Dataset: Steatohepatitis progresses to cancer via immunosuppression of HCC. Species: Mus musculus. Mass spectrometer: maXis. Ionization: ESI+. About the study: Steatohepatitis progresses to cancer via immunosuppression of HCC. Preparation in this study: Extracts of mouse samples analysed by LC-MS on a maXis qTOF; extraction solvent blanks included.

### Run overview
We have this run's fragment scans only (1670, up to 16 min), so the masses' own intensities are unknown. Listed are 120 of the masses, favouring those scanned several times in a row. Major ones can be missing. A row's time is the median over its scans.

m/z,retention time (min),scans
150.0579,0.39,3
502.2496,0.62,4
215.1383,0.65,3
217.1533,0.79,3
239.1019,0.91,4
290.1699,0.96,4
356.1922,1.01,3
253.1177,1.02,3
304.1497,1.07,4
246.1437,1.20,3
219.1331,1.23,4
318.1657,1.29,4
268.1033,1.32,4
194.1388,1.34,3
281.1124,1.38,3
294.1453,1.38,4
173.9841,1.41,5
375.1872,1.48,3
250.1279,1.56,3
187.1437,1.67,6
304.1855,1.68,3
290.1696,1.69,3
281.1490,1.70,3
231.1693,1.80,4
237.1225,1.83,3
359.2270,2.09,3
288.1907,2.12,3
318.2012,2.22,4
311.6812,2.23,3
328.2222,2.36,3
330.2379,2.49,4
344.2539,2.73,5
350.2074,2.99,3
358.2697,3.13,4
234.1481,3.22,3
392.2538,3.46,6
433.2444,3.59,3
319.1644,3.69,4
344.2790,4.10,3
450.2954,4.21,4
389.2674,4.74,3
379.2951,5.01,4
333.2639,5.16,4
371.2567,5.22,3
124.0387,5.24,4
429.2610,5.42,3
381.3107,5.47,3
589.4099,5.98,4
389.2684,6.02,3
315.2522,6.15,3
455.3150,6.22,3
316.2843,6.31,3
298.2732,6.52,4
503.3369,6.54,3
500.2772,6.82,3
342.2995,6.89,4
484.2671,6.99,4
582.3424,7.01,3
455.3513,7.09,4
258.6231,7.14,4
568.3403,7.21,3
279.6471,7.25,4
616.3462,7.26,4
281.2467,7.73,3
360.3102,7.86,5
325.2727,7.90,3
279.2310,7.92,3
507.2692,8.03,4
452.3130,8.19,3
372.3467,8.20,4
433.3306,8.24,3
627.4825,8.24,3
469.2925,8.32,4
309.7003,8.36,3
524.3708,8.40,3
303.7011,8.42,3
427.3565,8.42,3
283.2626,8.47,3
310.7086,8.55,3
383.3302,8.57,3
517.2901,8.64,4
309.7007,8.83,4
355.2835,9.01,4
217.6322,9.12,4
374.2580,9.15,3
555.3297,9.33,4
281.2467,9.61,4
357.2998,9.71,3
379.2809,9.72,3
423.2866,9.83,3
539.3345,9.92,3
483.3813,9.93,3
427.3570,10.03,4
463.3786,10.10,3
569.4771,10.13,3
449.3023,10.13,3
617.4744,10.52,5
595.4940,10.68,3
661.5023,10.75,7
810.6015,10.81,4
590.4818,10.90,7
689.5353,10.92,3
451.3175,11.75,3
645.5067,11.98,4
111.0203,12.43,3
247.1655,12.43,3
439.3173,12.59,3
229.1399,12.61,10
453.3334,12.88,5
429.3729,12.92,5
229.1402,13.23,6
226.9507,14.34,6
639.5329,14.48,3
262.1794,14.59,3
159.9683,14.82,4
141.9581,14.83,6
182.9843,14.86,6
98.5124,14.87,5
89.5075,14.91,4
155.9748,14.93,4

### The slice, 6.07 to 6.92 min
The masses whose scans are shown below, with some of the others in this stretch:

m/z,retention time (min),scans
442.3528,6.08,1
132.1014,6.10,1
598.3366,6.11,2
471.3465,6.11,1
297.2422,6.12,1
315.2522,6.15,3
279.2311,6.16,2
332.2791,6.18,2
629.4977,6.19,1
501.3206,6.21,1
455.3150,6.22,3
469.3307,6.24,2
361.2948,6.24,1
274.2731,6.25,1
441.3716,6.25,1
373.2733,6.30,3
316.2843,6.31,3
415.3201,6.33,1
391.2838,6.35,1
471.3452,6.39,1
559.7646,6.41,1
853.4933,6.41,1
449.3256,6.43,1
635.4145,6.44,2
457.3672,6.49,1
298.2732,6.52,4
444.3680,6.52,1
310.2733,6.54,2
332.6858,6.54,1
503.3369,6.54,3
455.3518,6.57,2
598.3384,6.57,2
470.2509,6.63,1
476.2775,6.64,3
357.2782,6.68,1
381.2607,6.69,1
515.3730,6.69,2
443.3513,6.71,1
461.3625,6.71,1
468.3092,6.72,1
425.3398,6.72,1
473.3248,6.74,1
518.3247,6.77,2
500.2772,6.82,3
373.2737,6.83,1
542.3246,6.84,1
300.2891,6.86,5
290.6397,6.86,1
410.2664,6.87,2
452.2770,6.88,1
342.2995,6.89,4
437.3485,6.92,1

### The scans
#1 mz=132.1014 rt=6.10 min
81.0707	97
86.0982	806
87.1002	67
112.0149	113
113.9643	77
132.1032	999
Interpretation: The ion is C6H14NO2+.

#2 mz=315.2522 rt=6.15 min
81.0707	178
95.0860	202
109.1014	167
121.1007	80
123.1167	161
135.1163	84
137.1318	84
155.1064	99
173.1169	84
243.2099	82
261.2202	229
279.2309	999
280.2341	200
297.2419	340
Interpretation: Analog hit: 1beta,3alpha,7alpha-Trihydroxy-5beta-cholan-24-oic Acid | CC(CCC(=O)O)C1CCC2C3C(O)CC4CC(O)CC(O)C4(C)C3CCC12C | [M+H-H2O]+ | delta -76.0313 | -C6H4. (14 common, 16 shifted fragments) Ion formula C18H35O4+. Treat the relationship as a lead only.

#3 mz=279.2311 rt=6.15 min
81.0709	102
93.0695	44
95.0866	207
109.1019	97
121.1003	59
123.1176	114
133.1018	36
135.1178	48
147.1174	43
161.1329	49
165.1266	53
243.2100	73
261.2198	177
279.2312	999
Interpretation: The ion is C18H31O2+. (p = 1.00)

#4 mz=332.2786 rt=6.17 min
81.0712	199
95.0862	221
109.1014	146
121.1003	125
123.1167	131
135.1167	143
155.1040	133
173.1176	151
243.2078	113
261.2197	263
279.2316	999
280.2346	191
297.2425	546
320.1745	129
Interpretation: Likely formula C18H34O4 ([M+NH4]+, ion C18H38NO4+). (p = 0.97)

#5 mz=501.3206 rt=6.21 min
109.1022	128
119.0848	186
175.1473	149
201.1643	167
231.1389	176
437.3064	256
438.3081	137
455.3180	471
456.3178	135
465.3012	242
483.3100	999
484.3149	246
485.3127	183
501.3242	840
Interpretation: The ion is C30H45O6+. (p = 1.00)

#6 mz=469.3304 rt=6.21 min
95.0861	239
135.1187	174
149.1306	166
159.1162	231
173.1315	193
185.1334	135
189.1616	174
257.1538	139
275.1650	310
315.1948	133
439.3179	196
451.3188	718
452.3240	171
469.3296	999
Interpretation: The ion is C30H45O4+. (p = 1.00)

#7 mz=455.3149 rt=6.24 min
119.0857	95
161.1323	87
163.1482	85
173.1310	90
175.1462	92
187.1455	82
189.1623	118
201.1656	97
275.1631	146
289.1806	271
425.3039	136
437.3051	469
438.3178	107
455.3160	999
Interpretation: The ion is C29H43O4+. (p = 1.00)

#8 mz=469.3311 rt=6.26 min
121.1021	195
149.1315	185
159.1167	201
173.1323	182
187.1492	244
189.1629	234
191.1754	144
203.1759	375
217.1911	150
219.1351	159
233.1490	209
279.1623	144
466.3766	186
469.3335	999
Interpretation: The ion is C30H45O4+.

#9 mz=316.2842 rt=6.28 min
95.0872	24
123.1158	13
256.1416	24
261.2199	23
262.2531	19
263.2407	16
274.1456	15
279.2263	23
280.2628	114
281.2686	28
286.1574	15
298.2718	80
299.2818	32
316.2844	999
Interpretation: The ion is C18H38NO3+. (p = 0.97)

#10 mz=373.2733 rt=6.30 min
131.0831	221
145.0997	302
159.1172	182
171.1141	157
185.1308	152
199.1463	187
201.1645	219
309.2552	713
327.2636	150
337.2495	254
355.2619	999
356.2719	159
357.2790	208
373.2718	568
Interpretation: The ion is C24H37O3+. (p = 0.99)

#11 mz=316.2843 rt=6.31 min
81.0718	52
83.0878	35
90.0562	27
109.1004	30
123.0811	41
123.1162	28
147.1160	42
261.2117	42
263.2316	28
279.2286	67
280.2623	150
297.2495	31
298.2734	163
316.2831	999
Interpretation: The ion is C18H38NO3+.

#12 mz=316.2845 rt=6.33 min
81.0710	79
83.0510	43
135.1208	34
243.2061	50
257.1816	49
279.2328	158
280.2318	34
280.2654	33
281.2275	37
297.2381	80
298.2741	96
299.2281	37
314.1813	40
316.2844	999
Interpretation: Tentative composition C18H38NO3+.

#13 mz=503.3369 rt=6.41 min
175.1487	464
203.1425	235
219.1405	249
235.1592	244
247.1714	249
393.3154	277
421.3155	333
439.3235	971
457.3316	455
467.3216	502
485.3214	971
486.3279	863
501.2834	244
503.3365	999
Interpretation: The ion is C30H47O6+.

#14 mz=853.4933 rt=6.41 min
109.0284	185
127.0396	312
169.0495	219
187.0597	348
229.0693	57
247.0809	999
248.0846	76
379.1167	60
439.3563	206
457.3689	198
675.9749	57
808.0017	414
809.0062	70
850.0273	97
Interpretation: Likely formula C45H72O15 ([M+H]+, ion C45H73O15+). A better scan would help confirm this. (p = 0.87)

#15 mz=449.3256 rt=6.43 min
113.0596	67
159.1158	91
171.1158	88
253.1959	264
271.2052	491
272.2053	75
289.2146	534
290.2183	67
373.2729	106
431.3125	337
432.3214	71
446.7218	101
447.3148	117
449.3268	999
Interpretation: Likely formula C27H44O5 ([M+H]+, ion C27H45O5+). (p = 0.92) Class: Steroids and steroid derivatives.

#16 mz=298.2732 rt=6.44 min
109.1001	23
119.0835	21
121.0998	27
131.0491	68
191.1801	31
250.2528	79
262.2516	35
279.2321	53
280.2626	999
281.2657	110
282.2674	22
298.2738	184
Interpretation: Tentatively the lipid SPB 18:2;O2 (C18H35NO2, [M+H]+). (p = 0.61)

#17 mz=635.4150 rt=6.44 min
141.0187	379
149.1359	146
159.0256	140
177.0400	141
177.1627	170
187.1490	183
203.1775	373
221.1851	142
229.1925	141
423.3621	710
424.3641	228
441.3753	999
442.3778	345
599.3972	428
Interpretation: Likely formula C36H58O9 ([M+H]+, ion C36H59O9+). (p = 0.72)

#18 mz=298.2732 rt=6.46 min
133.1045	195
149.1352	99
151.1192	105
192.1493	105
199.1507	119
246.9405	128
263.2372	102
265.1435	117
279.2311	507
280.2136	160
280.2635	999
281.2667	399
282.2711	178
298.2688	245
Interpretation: The ion is C18H36NO2+. Some main peaks are unassigned, so the spectrum may be mixed.

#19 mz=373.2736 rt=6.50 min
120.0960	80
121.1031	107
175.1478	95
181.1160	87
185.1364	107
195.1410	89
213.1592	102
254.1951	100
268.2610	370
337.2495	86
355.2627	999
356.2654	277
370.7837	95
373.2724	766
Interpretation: The ion is C24H37O3+.

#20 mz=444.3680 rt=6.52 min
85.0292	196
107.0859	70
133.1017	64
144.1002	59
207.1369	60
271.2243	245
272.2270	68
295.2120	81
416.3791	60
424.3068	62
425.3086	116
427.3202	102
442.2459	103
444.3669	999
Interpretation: CAR 18:0;O, C25H49NO5, [M+H]+; acylcarnitine by its class-specific fragments.

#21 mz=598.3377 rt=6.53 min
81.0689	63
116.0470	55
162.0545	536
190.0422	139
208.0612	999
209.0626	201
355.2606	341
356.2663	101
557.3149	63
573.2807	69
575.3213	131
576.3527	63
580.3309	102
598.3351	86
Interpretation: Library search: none. Tentative formulas, best first: C31H52NO8S+, score 0.08.

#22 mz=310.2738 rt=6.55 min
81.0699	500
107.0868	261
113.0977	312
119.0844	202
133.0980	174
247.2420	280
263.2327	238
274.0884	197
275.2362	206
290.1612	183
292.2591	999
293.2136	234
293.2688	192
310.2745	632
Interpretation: The ion is C19H36NO2+. Some main peaks are unassigned, so the spectrum may be mixed.

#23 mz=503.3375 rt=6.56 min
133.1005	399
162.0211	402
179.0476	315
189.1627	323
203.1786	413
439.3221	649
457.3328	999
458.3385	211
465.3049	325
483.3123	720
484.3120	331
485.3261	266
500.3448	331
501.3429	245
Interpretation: [M+H]+ of C30H46O6; a weak lead is Medicagenic acid, CC1(C)CCC2(C(=O)O)CCC3(C)C(=CCC4C5(C)CC(O)C(O)C(C)(C(=O)O)C5CCC43C)C2C1 or something close to it.

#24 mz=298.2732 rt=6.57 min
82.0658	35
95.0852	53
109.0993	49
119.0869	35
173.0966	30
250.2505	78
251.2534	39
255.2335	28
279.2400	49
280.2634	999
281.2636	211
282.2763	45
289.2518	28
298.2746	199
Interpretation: Likely formula C18H35NO2 ([M+H]+, ion C18H36NO2+). A better scan would help confirm this. (p = 0.74)

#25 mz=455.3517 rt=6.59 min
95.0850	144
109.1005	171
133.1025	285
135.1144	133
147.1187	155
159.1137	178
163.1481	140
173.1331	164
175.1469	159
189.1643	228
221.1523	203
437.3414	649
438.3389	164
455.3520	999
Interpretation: The ion is C30H47O3+. (p = 0.99)

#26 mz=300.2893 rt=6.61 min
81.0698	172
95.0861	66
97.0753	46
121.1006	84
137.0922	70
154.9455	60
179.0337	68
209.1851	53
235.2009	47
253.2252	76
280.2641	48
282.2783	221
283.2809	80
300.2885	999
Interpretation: The ion is C18H38NO2+.

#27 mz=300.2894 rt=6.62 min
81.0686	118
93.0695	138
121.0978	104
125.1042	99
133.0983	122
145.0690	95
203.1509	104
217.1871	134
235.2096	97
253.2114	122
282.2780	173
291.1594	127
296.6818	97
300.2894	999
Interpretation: The ion is C18H38NO2+.

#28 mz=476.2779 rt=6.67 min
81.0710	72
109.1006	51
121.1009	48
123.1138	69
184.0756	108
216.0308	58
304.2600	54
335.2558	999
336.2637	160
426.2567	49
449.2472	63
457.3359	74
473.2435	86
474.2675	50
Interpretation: Tentative composition C23H43NO7P+. (p = 0.75) Class: Glycerophospholipids.

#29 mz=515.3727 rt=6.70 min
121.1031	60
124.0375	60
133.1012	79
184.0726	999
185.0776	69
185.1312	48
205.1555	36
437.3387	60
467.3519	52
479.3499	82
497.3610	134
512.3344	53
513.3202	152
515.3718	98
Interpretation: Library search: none. No formula scored well. Losses from the precursor: H2O to 497.3610. Fragments with one fitting formula: 133.1012 C10H13+.

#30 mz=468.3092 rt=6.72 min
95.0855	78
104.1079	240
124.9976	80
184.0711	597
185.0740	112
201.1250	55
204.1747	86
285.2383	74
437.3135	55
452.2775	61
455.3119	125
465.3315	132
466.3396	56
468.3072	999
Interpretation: The ion is C22H47NO7P+. A better scan would help confirm this.

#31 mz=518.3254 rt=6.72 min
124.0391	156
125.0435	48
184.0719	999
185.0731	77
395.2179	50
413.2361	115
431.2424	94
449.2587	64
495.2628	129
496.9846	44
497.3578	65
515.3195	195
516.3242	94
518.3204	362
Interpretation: Tentatively the lipid LPC 18:3 (C26H48NO7P, [M+H]+). A better scan would help confirm this. (p = 0.54)

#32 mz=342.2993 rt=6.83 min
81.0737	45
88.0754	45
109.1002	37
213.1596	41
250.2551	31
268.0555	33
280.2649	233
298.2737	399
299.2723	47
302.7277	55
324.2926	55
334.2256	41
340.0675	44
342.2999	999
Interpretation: The ion is C20H40NO3+. (p = 0.99).
Chance of each structure for C20H39NO3 [M+H]+:
  CCCCCCC=CCCCC(CCC(C(=O)O)C(C)O)CNC (31%)
  4-(2-aminoethyl)-2-(1-hydroxyethyl)hexadec-9-enoic acid, CCCCCCC=CCCCCC(CCN)CC(C(=O)O)C(C)O (17%)
  2-amino-14-hydroxyicos-6-enoic acid, CCCCCCC(O)CCCCCCC=CCCCC(N)C(=O)O (3%)
  something else (49%)

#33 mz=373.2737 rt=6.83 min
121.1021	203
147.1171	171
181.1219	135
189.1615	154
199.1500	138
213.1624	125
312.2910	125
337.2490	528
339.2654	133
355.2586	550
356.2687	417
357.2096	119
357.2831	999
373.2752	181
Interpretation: The ion is C24H37O3+.

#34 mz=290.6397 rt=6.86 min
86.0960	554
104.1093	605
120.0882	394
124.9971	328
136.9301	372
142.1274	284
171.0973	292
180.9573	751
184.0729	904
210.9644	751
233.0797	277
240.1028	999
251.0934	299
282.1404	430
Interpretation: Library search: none. No formula scored well. Fragments with one fitting formula: 86.0960 C5H12N+.

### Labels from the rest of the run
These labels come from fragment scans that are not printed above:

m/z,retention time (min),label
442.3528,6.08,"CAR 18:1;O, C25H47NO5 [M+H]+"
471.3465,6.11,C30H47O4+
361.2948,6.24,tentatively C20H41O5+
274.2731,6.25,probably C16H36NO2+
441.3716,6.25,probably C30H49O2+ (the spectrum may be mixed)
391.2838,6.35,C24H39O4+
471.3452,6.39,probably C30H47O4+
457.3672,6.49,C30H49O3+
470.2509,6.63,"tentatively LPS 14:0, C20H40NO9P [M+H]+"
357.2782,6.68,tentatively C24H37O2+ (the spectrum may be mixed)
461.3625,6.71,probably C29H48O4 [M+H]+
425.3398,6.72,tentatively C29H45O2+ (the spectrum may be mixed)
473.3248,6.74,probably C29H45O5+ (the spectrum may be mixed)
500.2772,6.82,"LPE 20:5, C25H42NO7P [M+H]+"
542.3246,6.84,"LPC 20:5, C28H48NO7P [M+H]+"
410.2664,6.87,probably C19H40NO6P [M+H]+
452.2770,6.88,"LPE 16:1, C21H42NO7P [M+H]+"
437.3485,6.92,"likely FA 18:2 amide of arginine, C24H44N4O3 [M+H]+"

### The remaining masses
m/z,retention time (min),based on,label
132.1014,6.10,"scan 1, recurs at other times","probably C6H14NO2+ (perhaps background, or a peak's tail)"
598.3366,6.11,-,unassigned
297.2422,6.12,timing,probably [M+H-H2O]+ of the molecule that gives 332.2791 (C18H34O4)
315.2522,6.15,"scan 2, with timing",probably [M+H]+ of the molecule that gives 332.2791 (C18H34O4)
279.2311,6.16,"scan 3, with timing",probably [M+H-2H2O]+ of the molecule that gives 332.2791 (C18H34O4)
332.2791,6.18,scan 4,probably C18H34O4 [M+NH4]+
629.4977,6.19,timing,probably [2M+H]+ of the molecule that gives 332.2791 (C18H34O4)
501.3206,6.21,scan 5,C30H45O6+
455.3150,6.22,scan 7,C29H43O4+
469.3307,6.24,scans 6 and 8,C30H45O4+
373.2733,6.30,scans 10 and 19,C24H37O3+
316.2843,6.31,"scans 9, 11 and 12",C18H38NO3+
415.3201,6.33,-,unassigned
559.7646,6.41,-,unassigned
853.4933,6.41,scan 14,probably C45H72O15 [M+H]+
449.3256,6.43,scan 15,probably C27H44O5 [M+H]+
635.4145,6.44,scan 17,probably C36H58O9 [M+H]+
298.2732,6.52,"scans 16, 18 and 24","tentatively SPB 18:2;O2, C18H35NO2 [M+H]+"
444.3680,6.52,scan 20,"CAR 18:0;O, C25H49NO5 [M+H]+"
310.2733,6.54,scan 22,probably C19H36NO2+ (the spectrum may be mixed)
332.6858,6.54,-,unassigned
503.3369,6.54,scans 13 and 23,"tentatively Medicagenic acid or an isomer, C30H46O6 [M+H]+"
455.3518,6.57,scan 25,C30H47O3+
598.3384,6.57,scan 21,unassigned
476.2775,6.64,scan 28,tentatively C23H43NO7P+
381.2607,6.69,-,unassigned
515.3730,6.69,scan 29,unassigned
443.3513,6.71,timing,probably [M+H-H2O]+ of the molecule that gives 461.3625 (C29H48O4)
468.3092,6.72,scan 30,probably C22H47NO7P+
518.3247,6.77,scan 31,"tentatively LPC 18:3, C26H48NO7P [M+H]+"
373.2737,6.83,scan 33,probably C24H37O3+
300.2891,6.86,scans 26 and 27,probably C18H38NO2+
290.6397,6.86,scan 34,unassigned
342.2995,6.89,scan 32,C20H40NO3+

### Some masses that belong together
- At 6.18 min, 5 masses probably come from one molecule, C18H34O4: 332.2791 [M+NH4]+, 315.2522 [M+H]+, 297.2422 [M+H-H2O]+, 279.2311 [M+H-2H2O]+ and 629.4977 [2M+H]+.
- At 6.71 min, 2 masses probably come from one molecule, C29H48O4: 461.3625 [M+H]+ and 443.3513 [M+H-H2O]+.